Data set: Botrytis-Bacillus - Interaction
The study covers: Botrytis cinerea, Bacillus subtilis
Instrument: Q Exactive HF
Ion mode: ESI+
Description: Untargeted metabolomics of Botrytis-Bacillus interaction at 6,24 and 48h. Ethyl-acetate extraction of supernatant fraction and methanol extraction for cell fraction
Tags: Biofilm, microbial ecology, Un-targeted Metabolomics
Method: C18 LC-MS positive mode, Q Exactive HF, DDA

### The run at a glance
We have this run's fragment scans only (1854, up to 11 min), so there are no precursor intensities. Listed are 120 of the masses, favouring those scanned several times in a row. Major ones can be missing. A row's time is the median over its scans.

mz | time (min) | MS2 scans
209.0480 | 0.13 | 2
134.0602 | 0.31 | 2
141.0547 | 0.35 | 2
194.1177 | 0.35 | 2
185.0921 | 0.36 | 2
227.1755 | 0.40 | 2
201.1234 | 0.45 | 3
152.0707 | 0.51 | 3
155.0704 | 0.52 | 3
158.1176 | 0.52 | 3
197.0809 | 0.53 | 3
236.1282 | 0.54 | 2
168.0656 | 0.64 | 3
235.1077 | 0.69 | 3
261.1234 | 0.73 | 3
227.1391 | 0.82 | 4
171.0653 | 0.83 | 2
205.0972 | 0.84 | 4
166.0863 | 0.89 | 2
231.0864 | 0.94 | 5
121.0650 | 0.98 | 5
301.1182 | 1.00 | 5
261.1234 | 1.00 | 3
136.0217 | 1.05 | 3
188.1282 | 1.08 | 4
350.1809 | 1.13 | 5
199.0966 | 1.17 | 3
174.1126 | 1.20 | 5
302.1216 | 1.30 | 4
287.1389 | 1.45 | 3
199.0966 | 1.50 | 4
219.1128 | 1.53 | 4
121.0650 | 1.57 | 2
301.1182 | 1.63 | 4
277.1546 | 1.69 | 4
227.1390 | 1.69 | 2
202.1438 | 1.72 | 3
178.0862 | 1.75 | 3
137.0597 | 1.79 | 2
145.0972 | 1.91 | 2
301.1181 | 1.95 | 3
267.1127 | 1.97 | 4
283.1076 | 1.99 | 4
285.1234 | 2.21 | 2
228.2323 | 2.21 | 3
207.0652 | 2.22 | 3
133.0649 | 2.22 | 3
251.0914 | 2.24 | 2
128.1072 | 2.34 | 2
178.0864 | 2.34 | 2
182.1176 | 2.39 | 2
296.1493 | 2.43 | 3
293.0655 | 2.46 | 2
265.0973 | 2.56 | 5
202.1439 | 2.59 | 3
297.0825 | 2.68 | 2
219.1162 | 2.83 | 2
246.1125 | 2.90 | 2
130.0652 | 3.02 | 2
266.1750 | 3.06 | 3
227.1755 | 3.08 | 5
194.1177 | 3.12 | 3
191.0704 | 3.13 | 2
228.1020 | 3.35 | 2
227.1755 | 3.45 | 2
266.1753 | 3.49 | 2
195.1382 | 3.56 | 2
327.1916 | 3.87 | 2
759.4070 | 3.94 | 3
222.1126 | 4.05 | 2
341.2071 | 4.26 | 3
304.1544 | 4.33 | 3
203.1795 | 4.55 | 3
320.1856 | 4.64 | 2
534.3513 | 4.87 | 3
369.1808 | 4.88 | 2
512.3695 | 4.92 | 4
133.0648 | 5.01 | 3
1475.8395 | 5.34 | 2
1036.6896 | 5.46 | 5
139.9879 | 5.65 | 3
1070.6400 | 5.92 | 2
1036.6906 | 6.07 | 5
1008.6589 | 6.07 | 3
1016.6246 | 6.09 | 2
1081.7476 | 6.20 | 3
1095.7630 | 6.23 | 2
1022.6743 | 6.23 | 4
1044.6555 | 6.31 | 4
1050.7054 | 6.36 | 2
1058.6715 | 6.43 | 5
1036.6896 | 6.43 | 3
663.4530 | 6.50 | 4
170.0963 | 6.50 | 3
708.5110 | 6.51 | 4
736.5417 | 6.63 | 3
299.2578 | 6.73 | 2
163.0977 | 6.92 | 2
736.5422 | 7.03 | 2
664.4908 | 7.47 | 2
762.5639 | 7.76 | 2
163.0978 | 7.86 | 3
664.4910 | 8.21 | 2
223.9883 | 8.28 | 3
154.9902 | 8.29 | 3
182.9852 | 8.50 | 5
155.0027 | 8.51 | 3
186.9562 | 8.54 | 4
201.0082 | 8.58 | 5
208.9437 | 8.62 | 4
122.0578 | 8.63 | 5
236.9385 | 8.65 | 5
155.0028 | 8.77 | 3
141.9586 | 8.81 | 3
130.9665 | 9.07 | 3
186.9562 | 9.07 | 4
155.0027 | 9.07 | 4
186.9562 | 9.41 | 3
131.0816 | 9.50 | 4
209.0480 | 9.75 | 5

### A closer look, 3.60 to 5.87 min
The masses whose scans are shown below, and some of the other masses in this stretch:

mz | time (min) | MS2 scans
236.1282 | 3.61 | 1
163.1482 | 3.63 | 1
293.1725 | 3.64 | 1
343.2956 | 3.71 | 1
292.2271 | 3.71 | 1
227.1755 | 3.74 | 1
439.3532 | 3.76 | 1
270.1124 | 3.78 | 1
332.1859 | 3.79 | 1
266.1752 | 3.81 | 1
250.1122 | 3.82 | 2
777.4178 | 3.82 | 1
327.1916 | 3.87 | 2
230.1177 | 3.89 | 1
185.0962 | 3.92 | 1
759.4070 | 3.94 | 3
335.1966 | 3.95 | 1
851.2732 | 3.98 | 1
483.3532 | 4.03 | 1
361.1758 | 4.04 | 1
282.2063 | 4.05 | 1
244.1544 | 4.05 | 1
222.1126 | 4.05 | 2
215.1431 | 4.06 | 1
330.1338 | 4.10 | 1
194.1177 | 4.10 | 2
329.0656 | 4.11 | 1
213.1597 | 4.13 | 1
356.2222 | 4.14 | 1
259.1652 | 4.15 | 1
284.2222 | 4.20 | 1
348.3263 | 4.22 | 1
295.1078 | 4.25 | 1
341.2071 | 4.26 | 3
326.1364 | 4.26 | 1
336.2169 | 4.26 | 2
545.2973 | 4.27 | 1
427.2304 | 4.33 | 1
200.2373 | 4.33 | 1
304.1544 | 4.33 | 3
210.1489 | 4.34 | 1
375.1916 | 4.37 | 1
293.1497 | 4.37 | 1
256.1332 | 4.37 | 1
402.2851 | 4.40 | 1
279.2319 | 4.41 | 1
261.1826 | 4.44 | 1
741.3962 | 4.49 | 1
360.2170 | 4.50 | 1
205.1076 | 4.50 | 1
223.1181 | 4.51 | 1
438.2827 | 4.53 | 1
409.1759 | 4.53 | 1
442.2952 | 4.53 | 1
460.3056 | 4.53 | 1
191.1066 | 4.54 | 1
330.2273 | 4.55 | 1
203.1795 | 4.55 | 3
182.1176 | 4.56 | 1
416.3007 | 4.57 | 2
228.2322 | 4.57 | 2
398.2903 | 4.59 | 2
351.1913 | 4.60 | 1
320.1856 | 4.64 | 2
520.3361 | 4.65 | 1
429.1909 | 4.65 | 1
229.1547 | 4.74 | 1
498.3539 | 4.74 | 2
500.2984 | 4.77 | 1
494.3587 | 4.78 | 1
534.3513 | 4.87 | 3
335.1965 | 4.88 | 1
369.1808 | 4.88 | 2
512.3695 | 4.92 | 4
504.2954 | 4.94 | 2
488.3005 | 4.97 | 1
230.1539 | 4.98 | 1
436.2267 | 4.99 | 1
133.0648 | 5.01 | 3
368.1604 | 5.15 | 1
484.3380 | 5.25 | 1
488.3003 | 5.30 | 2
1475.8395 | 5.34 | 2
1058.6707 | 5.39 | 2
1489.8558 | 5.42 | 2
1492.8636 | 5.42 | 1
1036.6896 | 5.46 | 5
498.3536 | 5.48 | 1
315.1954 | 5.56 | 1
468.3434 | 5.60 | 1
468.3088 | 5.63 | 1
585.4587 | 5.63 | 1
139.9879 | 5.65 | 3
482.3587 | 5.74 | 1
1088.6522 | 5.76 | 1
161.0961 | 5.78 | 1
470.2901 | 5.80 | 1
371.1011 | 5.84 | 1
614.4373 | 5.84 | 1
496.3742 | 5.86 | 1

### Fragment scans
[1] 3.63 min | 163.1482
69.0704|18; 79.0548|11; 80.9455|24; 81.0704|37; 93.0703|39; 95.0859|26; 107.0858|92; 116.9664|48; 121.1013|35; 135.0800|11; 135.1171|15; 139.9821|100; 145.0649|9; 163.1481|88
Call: Composition C12H19+; not identified further.
Peak assignments:
69.0704 C5H9+ loss of C7H10
79.0548 C6H7+ loss of C6H12
81.0704 C6H9+ loss of C6H10
93.0703 C7H9+ loss of C5H10
95.0859 C7H11+ loss of C5H8
107.0858 C8H11+ loss of C4H8
121.1013 C9H13+ loss of C3H6
135.1171 C10H15+ loss of C2H4
163.1481 precursor

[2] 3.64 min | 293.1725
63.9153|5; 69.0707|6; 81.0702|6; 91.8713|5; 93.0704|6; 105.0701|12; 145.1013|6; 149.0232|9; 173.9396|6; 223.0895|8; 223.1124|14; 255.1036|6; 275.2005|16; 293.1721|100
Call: Tentative composition C20H22NO+. The selected precursor is its M+1 isotope peak.

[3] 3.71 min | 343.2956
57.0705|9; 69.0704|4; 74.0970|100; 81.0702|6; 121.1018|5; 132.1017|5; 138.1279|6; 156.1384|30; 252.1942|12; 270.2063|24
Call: Composition C19H39N2O3+; not identified further.
Peak assignments:
57.0705 C4H9+
69.0704 C5H9+
74.0970 C4H12N+
81.0702 C6H9+
121.1018 C9H13+
132.1017 C6H14NO2+
138.1279 C9H16N+
156.1384 C9H18NO+ loss of C10H21NO2
270.2063 C15H28NO3+ loss of C4H11N

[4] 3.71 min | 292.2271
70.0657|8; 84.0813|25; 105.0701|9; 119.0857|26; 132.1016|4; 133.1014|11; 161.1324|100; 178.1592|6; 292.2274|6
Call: Composition C18H30NO2+; not identified further.
Peak assignments:
70.0657 C4H8N+
84.0813 C5H10N+
105.0701 C8H9+ loss of C10H21NO2
119.0857 C9H11+ loss of C9H19NO2
132.1016 C6H14NO2+ loss of C12H16
133.1014 C10H13+ loss of C8H17NO2
161.1324 C12H17+ loss of C6H13NO2
178.1592 C12H20N+ loss of C6H10O2
292.2274 precursor

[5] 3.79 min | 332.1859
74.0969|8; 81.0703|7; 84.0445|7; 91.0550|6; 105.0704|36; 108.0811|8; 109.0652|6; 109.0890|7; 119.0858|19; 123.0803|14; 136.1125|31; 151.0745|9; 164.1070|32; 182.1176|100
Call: Composition C19H26NO4+; not identified further.
Peak assignments:
74.0969 C4H12N+
81.0703 C6H9+
84.0445 C4H6NO+
91.0550 C7H7+
105.0704 C8H9+
108.0811 C7H10N+
109.0652 C7H9O+
119.0858 C9H11+
123.0803 C8H11O+
136.1125 C9H14N+ loss of C10H12O4
164.1070 C10H14NO+ loss of C9H12O3
182.1176 C10H16NO2+ loss of C9H10O2

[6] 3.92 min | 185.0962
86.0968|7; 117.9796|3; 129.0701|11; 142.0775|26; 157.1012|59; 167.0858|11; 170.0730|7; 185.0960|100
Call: Ion C13H13O+; neutral C13H12O, RDBE 8; structure open.
Peak assignments:
129.0701 C10H9+ loss of C3H4O
142.0775 C11H10+•
157.1012 C12H13+ loss of CO
167.0858 C13H11+ loss of H2O
170.0730 C12H10O+•
185.0960 precursor

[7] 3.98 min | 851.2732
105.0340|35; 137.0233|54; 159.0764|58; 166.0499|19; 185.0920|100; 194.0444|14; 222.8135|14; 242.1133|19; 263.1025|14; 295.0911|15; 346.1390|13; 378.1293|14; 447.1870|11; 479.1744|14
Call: Tentative composition C39H43N6O16+.
Structure candidates for C39H42N6O16 [M+H]+, most likely first:
Bacillibactin F, CC1OC(=O)C(NC(=O)CNC(=O)c2cccc(O)c2O)C(C)OC(=O)C(NC(=O)CNC(=O)c2cccc(O)c2O)C(C)OC(=O)C1NC(=O)CNC(=O)c1ccccc1 (0.16)
other (0.84)
Peak assignments:
105.0340 C7H5O+
137.0233 C7H5O3+
159.0764 C6H11N2O3+
166.0499 C8H8NO3+
185.0920 C8H13N2O3+
194.0444 C9H8NO4+
242.1133 C10H16N3O4+
263.1025 C13H15N2O4+

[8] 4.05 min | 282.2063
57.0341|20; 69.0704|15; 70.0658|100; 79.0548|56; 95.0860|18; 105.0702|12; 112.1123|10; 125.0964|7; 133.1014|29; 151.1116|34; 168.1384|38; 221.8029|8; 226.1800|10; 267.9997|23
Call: Composition C16H28NO3+; not identified further.
Peak assignments:
57.0341 C3H5O+
69.0704 C5H9+
70.0658 C4H8N+
79.0548 C6H7+
95.0860 C7H11+ loss of C9H17NO3
105.0702 C8H9+ loss of C8H19NO3
112.1123 C7H14N+ loss of C9H14O3
125.0964 C8H13O+ loss of C8H15NO2
133.1014 C10H13+ loss of C6H15NO3
151.1116 C10H15O+ loss of C6H13NO2
168.1384 C10H18NO+ loss of C6H10O2
226.1800 C13H24NO2+ loss of C3H4O

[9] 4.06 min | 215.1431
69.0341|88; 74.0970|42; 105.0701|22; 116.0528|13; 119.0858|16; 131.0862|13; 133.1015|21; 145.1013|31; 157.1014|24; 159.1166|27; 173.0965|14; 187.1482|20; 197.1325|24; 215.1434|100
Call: Composition C15H19O+; not identified further.
Peak assignments:
69.0341 C4H5O+ loss of C11H14
105.0701 C8H9+ loss of C7H10O
119.0858 C9H11+ loss of C6H8O
131.0862 C10H11+ loss of C5H8O
133.1015 C10H13+ loss of C5H6O
145.1013 C11H13+ loss of C4H6O
157.1014 C12H13+ loss of C3H6O
159.1166 C12H15+ loss of C3H4O
173.0965 C12H13O+ loss of C3H6
187.1482 C14H19+ loss of CO
197.1325 C15H17+ loss of H2O
215.1434 precursor

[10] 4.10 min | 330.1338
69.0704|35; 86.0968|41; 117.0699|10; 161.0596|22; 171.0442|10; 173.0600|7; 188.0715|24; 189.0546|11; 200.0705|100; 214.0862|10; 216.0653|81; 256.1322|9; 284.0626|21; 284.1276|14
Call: Composition C18H20NO5+; not identified further.
Peak assignments:
69.0704 C5H9+
86.0968 C5H12N+
117.0699 C9H9+
161.0596 C10H9O2+ loss of C8H11NO3
171.0442 C11H7O2+ loss of C7H13NO3
173.0600 C11H9O2+ loss of C7H11NO3
188.0715 C11H10NO2+ loss of C7H10O3
189.0546 C11H9O3+ loss of C7H11NO2
200.0705 C12H10NO2+ loss of C6H10O3
214.0862 C13H12NO2+ loss of C5H8O3
216.0653 C12H10NO3+ loss of C6H10O2
284.1276 C17H18NO3+ loss of CH2O2

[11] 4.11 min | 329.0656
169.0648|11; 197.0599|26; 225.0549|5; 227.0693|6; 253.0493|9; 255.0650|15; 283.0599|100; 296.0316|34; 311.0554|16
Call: Likely formula C17H12O7 ([M+H]+, ion C17H13O7+).
Peak assignments:
169.0648 C12H9O+ loss of C5H4O6
197.0599 C13H9O2+ loss of C4H4O5
225.0549 C14H9O3+ loss of C3H4O4
253.0493 C15H9O4+ loss of C2H4O3
255.0650 C15H11O4+ loss of C2H2O3
283.0599 C16H11O5+ loss of CH2O2
311.0554 C17H11O6+ loss of H2O

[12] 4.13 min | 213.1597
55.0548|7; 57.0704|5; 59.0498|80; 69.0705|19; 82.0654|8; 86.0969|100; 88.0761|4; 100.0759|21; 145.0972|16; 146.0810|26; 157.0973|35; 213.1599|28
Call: Composition C11H21N2O2+; not identified further.
Peak assignments:
55.0548 C4H7+ loss of C7H14N2O2
57.0704 C4H9+ loss of C7H12N2O2
59.0498 C3H7O+ loss of C8H14N2O
69.0705 C5H9+ loss of C6H12N2O2
82.0654 C5H8N+ loss of C6H13NO2
86.0969 C5H12N+ loss of C6H9NO2
88.0761 C4H10NO+ loss of C7H11NO
100.0759 C5H10NO+ loss of C6H11NO
145.0972 C6H13N2O2+ loss of C5H8
157.0973 C7H13N2O2+ loss of C4H8
213.1599 precursor

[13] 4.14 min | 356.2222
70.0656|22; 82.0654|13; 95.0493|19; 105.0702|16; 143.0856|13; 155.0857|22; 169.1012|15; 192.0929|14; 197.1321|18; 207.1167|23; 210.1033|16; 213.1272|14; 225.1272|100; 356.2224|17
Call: Composition C22H30NO3+; not identified further.
Peak assignments:
70.0656 C4H8N+
82.0654 C5H8N+
95.0493 C6H7O+
105.0702 C8H9+
143.0856 C11H11+
155.0857 C12H11+
169.1012 C13H13+ loss of C9H17NO3
192.0929 C15H12+•
197.1321 C15H17+ loss of C7H13NO3
207.1167 C16H15+ loss of C6H15NO3
213.1272 C15H17O+ loss of C7H13NO2
225.1272 C16H17O+ loss of C6H13NO2
356.2224 precursor

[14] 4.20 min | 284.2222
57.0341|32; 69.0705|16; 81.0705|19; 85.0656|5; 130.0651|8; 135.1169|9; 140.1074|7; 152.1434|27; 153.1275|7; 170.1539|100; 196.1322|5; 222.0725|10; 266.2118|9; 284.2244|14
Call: Likely formula C16H29NO3 ([M+H]+, ion C16H30NO3+).
Peak assignments:
57.0341 C3H5O+
69.0705 C5H9+
81.0705 C6H9+
85.0656 C5H9O+ loss of C11H21NO2
130.0651 C9H8N+
135.1169 C10H15+ loss of C6H15NO3
140.1074 C8H14NO+ loss of C8H16O2
152.1434 C10H18N+ loss of C6H12O3
153.1275 C10H17O+ loss of C6H13NO2
170.1539 C10H20NO+ loss of C6H10O2
266.2118 C16H28NO2+ loss of H2O
284.2244 precursor

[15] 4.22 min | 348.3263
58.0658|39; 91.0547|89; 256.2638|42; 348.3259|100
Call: Likely formula C23H42NO ([M]+, ion C23H42NO+).
Structure candidates for C23H42NO [M]+, most likely first:
C[N+](C)(CCCCCCCCCCCCCCO)Cc1ccccc1 (in silico) (0.18)
other (0.82)
Peak assignments:
58.0658 C3H8N+
91.0547 C7H7+
256.2638 C16H34NO+ loss of C7H8
348.3259 precursor

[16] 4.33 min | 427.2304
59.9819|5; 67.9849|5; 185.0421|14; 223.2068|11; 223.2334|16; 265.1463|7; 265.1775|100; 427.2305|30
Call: Composition C20H36NaO8+; not identified further.
Peak assignments:
185.0421 C6H10NaO5+
223.2068 C15H27O+
265.1775 C14H26NaO3+ loss of C6H10O5
427.2305 precursor

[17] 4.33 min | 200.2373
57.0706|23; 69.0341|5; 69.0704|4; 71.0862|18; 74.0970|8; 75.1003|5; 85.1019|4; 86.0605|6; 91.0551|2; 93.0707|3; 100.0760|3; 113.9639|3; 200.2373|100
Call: Composition C13H30N+; not identified further.
Peak assignments:
57.0706 C4H9+ loss of C9H21N
69.0704 C5H9+
71.0862 C5H11+ loss of C8H19N
74.0970 C4H12N+ loss of C9H18
85.1019 C6H13+ loss of C7H17N
200.2373 precursor

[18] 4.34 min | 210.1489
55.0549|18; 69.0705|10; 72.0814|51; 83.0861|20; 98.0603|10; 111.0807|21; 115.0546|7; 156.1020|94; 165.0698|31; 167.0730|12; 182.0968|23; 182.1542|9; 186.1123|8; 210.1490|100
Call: Composition C12H20NO2+; not identified further.
Peak assignments:
55.0549 C4H7+ loss of C8H13NO2
69.0705 C5H9+ loss of C7H11NO2
72.0814 C4H10N+ loss of C8H10O2
83.0861 C6H11+ loss of C6H9NO2
98.0603 C5H8NO+ loss of C7H12O
111.0807 C7H11O+ loss of C5H9NO
115.0546 C9H7+
156.1020 C8H14NO2+ loss of C4H6
182.1542 C11H20NO+ loss of CO
210.1490 precursor

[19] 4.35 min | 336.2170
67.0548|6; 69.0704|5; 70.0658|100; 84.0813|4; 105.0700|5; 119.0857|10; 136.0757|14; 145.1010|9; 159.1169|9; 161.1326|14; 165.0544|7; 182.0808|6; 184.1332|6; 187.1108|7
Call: Composition C19H30NO4+; not identified further.
Peak assignments:
67.0548 C5H7+
69.0704 C5H9+
70.0658 C4H8N+
84.0813 C5H10N+
105.0700 C8H9+
119.0857 C9H11+
136.0757 C8H10NO+
145.1010 C11H13+ loss of C8H17NO4
159.1169 C12H15+ loss of C7H15NO4
161.1326 C12H17+ loss of C7H13NO4
165.0544 C9H9O3+ loss of C10H21NO
182.0808 C9H12NO3+ loss of C10H18O
184.1332 C10H18NO2+ loss of C9H12O2

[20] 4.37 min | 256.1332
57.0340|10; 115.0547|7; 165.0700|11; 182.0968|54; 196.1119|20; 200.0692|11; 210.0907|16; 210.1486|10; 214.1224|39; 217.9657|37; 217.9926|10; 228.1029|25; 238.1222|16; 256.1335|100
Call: Composition C16H18NO2+; not identified further.
Peak assignments:
57.0340 C3H5O+ loss of C13H13NO
115.0547 C9H7+ loss of C7H11NO2
165.0700 C13H9+ loss of C3H9NO2
182.0968 C13H12N+ loss of C3H6O2
196.1119 C14H14N+ loss of C2H4O2
214.1224 C14H16NO+ loss of C2H2O
228.1029 C14H14NO2+ loss of C2H4
238.1222 C16H16NO+ loss of H2O
256.1335 precursor

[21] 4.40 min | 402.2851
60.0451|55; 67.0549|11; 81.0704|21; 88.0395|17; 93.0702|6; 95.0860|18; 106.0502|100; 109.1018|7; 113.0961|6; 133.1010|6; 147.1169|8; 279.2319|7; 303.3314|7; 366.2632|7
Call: Likely formula C21H39NO6 ([M+H]+, ion C21H40NO6+).
Peak assignments:
60.0451 C2H6NO+
67.0549 C5H7+
81.0704 C6H9+
88.0395 C3H6NO2+
93.0702 C7H9+
95.0860 C7H11+
106.0502 C3H8NO3+
109.1018 C8H13+
113.0961 C7H13O+
133.1010 C10H13+
147.1169 C11H15+
279.2319 C18H31O2+ loss of C3H9NO4
366.2632 C21H36NO4+ loss of 2 H2O

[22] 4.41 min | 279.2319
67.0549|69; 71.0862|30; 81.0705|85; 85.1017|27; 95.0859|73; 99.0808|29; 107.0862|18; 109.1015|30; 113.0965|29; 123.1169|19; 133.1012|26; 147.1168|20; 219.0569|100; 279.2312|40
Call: Composition C18H31O2+; not identified further.
Peak assignments:
67.0549 C5H7+
71.0862 C5H11+
81.0705 C6H9+ loss of C12H22O2
85.1017 C6H13+ loss of C12H18O2
95.0859 C7H11+ loss of C11H20O2
99.0808 C6H11O+ loss of C12H20O
107.0862 C8H11+ loss of C10H20O2
109.1015 C8H13+ loss of C10H18O2
113.0965 C7H13O+ loss of C11H18O
123.1169 C9H15+ loss of C9H16O2
133.1012 C10H13+ loss of C8H18O2
147.1168 C11H15+ loss of C7H16O2
279.2312 precursor

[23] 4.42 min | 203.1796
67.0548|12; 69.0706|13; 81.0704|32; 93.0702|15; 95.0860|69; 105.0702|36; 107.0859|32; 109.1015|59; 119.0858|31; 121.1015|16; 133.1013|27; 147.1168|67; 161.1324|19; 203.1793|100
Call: Composition C15H23+; not identified further.
Peak assignments:
67.0548 C5H7+ loss of C10H16
69.0706 C5H9+ loss of C10H14
81.0704 C6H9+ loss of C9H14
93.0702 C7H9+ loss of C8H14
95.0860 C7H11+ loss of C8H12
105.0702 C8H9+ loss of C7H14
107.0859 C8H11+ loss of C7H12
109.1015 C8H13+ loss of C7H10
119.0858 C9H11+ loss of C6H12
121.1015 C9H13+ loss of C6H10
133.1013 C10H13+ loss of C5H10
147.1168 C11H15+ loss of C4H8
161.1324 C12H17+ loss of C3H6
203.1793 precursor

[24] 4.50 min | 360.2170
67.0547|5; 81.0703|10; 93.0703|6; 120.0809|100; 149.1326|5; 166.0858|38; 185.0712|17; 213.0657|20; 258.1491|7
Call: Composition C21H30NO4+; not identified further. Likely class: Carboxylic acids and derivatives.
Peak assignments:
67.0547 C5H7+
81.0703 C6H9+
93.0703 C7H9+
120.0809 C8H10N+
149.1326 C11H17+
166.0858 C9H12NO2+ loss of C12H18O2
258.1491 C16H20NO2+ loss of C5H10O2

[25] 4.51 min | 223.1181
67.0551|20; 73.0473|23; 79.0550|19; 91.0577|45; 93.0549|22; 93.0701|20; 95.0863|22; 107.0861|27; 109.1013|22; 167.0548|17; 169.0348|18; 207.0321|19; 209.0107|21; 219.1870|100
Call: Precursor loses C4H8 to 167.0548. Fragments with one fitting formula: 93.0549 C3H9O3+.

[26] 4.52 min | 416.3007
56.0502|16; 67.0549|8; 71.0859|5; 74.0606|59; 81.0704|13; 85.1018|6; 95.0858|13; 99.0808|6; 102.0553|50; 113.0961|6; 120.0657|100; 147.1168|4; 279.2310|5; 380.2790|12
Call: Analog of 3-hydroxyhexadecanoyl homoserine (CCCCCCCCCCCCCC(O)CC(=O)NC(CCO)C(=O)O); mass difference +42.0106, +C2H2O. That gives C22H41NO6 ([M+H]+). Treat the relationship as a lead only.
Peak assignments:
56.0502 C3H6N+
67.0549 C5H7+
71.0859 C5H11+
74.0606 C3H8NO+
81.0704 C6H9+
85.1018 C6H13+
95.0858 C7H11+
99.0808 C6H11O+
102.0553 C4H8NO2+
113.0961 C7H13O+
120.0657 C4H10NO3+
380.2790 C22H38NO4+ loss of 2 H2O

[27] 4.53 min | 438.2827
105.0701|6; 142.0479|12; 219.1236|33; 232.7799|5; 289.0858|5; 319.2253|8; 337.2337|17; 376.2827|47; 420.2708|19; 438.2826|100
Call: Appears at about the same time as scan 26, and the two masses fit one molecule, C22H41NO6, as [M+H]+ there and [M+Na]+ here. So this ion is probably C22H41NNaO6+.
Structure candidates for C22H41NO6 [M+Na]+, most likely first:
CC(O)C(NC(=O)CCCCCCCC1OC1CCCCCCCCO)C(=O)O (in silico) (0.07)
CC(O)C(NC(=O)CCCCCCCCCCCCCCCCC(=O)O)C(=O)O (in silico) (0.06)
other (0.87)
Peak assignments:
105.0701 C8H9+
142.0479 C4H9NNaO3+
219.1236 C10H19O5+
319.2253 C18H32NaO3+ loss of C4H9NO3
376.2827 C21H39NNaO3+ loss of CH2O3
438.2826 precursor

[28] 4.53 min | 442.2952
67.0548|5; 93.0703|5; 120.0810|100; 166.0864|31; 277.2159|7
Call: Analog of FA 18:3 amide of phenylalanine; mass difference +15.9949, +O. Formula C27H39NO4, [M+H]+. Reads as an extra oxygen (hydroxylated or oxidized form). The link is tentative.
Peak assignments:
67.0548 C5H7+
93.0703 C7H9+
120.0810 C8H10N+
166.0864 C9H12NO2+
277.2159 C18H29O2+ loss of C9H11NO2

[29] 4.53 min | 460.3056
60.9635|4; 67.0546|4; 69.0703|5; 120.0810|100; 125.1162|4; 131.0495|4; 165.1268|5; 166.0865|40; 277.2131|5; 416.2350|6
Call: Likely formula C27H41NO5 ([M+H]+, ion C27H42NO5+). Likely class: Carboxylic acids and derivatives.
Peak assignments:
67.0546 C5H7+
69.0703 C5H9+
120.0810 C8H10N+
131.0495 C9H7O+
165.1268 C11H17O+
166.0865 C9H12NO2+

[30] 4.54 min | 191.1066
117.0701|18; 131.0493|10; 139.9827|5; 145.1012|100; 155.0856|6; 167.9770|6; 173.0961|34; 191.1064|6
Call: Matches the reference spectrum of Butylphthalide. Formula C12H14O2, ion [M+H]+, structure CCCCC1OC(=O)c2ccccc21.
Peak assignments:
117.0701 C9H9+ loss of C3H6O2
131.0493 C9H7O+ loss of C3H8O
145.1012 C11H13+ loss of CH2O2
155.0856 C12H11+ loss of 2 H2O
173.0961 C12H13O+ loss of H2O
191.1064 precursor

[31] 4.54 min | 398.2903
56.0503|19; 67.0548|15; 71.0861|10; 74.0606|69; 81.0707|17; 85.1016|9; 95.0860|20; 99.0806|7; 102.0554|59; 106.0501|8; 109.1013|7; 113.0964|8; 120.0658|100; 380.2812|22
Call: Elutes with scan 26, and together they fit one molecule, C22H41NO6, as [M+H]+ there and [M+H-H2O]+ here. The ion is then C22H40NO5+.
Peak assignments:
56.0503 C3H6N+
67.0548 C5H7+
74.0606 C3H8NO+
81.0707 C6H9+
95.0860 C7H11+
99.0806 C6H11O+
102.0554 C4H8NO2+
106.0501 C3H8NO3+
109.1013 C8H13+
120.0658 C4H10NO3+
380.2812 C22H38NO4+ loss of H2O

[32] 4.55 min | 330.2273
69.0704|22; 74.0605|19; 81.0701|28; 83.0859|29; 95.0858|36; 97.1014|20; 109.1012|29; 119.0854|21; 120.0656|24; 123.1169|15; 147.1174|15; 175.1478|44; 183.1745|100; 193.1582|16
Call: Likely formula C17H31NO5 ([M+H]+, ion C17H32NO5+).
Peak assignments:
69.0704 C5H9+
74.0605 C3H8NO+
81.0701 C6H9+
83.0859 C6H11+
95.0858 C7H11+
97.1014 C7H13+
109.1012 C8H13+
119.0854 C9H11+
120.0656 C4H10NO3+
123.1169 C9H15+
147.1174 C11H15+
175.1478 C13H19+
183.1745 C12H23O+ loss of C5H9NO4
193.1582 C13H21O+ loss of C4H11NO4

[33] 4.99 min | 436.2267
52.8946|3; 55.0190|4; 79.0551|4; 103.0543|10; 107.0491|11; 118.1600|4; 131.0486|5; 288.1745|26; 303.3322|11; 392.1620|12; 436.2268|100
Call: Tentative composition C30H30NO2+.
Peak assignments:
79.0551 C6H7+
103.0543 C8H7+
107.0491 C7H7O+
131.0486 C9H7O+
288.1745 C21H22N+ loss of C9H8O2
436.2268 precursor

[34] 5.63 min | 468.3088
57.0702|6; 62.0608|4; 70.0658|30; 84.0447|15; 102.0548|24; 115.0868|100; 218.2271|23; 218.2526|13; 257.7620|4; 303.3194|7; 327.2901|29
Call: Composition C22H47NO7P+; not identified further. A better scan would help confirm this.

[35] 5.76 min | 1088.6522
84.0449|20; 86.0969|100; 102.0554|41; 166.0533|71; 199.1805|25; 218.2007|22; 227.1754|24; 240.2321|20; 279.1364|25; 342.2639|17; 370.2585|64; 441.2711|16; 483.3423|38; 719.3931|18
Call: Tentative composition C52H99NO20P+. This ion alone may not settle the call.
Peak assignments:
84.0449 C4H6NO+
86.0969 C5H12N+
102.0554 C4H8NO2+
240.2321 C15H30NO+
279.1364 C12H24O5P+
342.2639 C19H36NO4+
370.2585 C20H36NO5+

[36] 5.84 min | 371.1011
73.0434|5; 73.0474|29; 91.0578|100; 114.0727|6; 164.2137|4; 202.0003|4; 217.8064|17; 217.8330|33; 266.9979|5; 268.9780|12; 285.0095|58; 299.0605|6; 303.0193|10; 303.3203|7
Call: Likely siloxane background ion.

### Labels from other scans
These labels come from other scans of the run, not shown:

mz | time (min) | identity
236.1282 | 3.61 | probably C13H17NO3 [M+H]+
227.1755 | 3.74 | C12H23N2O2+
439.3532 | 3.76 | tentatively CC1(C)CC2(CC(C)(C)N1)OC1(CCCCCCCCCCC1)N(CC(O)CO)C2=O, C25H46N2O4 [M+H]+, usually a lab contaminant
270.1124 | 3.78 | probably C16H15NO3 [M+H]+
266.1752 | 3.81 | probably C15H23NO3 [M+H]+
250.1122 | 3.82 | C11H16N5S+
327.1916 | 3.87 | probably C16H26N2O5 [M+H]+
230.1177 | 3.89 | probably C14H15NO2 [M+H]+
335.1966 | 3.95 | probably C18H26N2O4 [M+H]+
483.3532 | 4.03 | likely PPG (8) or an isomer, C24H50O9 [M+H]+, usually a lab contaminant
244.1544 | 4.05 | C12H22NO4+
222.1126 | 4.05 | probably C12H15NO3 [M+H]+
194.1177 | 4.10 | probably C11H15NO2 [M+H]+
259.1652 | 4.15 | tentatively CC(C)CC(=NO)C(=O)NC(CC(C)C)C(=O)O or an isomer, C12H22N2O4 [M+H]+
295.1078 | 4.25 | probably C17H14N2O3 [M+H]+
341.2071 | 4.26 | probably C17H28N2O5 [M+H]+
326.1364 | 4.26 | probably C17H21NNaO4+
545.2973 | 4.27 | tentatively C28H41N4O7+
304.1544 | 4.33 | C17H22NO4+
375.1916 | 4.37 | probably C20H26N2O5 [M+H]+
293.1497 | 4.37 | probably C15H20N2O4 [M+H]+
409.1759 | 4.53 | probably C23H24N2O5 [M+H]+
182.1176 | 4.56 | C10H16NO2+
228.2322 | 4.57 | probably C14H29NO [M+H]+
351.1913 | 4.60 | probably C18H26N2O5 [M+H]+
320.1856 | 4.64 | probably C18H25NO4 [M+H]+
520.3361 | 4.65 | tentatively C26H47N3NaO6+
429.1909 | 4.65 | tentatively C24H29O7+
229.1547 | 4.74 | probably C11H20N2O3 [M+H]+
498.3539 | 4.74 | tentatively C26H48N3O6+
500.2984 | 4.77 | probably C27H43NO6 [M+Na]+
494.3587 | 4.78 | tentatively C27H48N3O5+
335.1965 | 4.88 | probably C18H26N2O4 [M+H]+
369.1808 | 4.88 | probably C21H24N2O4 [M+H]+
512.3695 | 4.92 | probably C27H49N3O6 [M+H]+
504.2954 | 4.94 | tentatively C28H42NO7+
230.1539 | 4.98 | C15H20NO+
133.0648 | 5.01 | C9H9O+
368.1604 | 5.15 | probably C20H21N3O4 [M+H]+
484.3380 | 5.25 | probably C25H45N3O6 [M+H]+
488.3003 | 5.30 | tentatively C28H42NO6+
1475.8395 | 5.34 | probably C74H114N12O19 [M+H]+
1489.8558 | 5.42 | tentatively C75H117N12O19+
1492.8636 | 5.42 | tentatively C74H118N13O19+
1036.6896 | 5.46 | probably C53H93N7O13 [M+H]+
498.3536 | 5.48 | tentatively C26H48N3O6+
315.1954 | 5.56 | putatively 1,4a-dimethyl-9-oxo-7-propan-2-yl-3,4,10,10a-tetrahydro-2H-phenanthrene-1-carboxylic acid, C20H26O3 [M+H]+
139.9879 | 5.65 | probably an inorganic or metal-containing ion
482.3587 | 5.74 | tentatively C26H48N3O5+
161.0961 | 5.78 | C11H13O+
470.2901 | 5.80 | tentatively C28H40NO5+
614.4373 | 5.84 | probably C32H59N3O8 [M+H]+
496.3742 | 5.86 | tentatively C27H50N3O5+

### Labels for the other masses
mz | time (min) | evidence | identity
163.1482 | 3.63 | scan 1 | C12H19+
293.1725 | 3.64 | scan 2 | perhaps an isotope peak of C20H22NO+
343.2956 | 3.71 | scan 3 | C19H39N2O3+
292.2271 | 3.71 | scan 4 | C18H30NO2+
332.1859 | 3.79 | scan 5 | C19H26NO4+
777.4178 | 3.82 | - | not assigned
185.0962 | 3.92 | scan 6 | C13H13O+
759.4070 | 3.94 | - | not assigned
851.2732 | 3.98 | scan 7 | tentatively C39H43N6O16+
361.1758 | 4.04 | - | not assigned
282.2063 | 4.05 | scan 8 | C16H28NO3+
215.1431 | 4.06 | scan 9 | C15H19O+
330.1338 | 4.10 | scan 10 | C18H20NO5+
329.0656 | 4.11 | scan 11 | probably C17H12O7 [M+H]+
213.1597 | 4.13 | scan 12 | C11H21N2O2+
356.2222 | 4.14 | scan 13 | C22H30NO3+
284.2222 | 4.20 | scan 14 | probably C16H29NO3 [M+H]+
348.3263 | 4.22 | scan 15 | probably C23H42NO [M]+
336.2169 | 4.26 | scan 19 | C19H30NO4+
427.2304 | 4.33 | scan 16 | C20H36NaO8+
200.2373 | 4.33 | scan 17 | C13H30N+
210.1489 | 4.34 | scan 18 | C12H20NO2+
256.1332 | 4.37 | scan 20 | C16H18NO2+
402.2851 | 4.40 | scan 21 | probably C21H39NO6 [M+H]+
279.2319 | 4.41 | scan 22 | C18H31O2+
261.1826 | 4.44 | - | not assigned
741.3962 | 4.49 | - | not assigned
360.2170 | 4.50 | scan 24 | C21H30NO4+
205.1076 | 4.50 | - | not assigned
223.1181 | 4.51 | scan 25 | not assigned
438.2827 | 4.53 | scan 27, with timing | probably [M+Na]+ of the molecule that gives 416.3007 (C22H41NO6)
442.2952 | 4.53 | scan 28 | probably C27H39NO4 [M+H]+
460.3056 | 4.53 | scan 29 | probably C27H41NO5 [M+H]+
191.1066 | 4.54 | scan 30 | putatively Butylphthalide, C12H14O2 [M+H]+
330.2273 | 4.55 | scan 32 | probably C17H31NO5 [M+H]+
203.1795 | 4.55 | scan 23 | C15H23+
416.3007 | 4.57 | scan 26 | probably C22H41NO6 [M+H]+
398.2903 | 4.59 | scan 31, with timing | probably [M+H-H2O]+ of the molecule that gives 416.3007 (C22H41NO6)
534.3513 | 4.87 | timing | probably [M+Na]+ of the molecule that gives 512.3695 (C27H49N3O6)
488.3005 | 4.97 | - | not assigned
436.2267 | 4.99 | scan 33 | tentatively C30H30NO2+
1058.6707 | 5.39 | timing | probably [M+Na]+ of the molecule that gives 1036.6896 (C53H93N7O13)
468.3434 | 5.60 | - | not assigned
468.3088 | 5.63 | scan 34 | probably C22H47NO7P+
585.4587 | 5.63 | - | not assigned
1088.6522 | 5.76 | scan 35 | tentatively C52H99NO20P+
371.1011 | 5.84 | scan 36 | probably a siloxane background ion

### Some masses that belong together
- At 4.57 min, 3 masses probably come from one molecule, C22H41NO6: 416.3007 [M+H]+, 438.2827 [M+Na]+ and 398.2903 [M+H-H2O]+.
- At 4.92 min, 2 masses probably come from one molecule, C27H49N3O6: 512.3695 [M+H]+ and 534.3513 [M+Na]+.
- At 5.46 min, 2 masses probably come from one molecule, C53H93N7O13: 1036.6896 [M+H]+ and 1058.6707 [M+Na]+.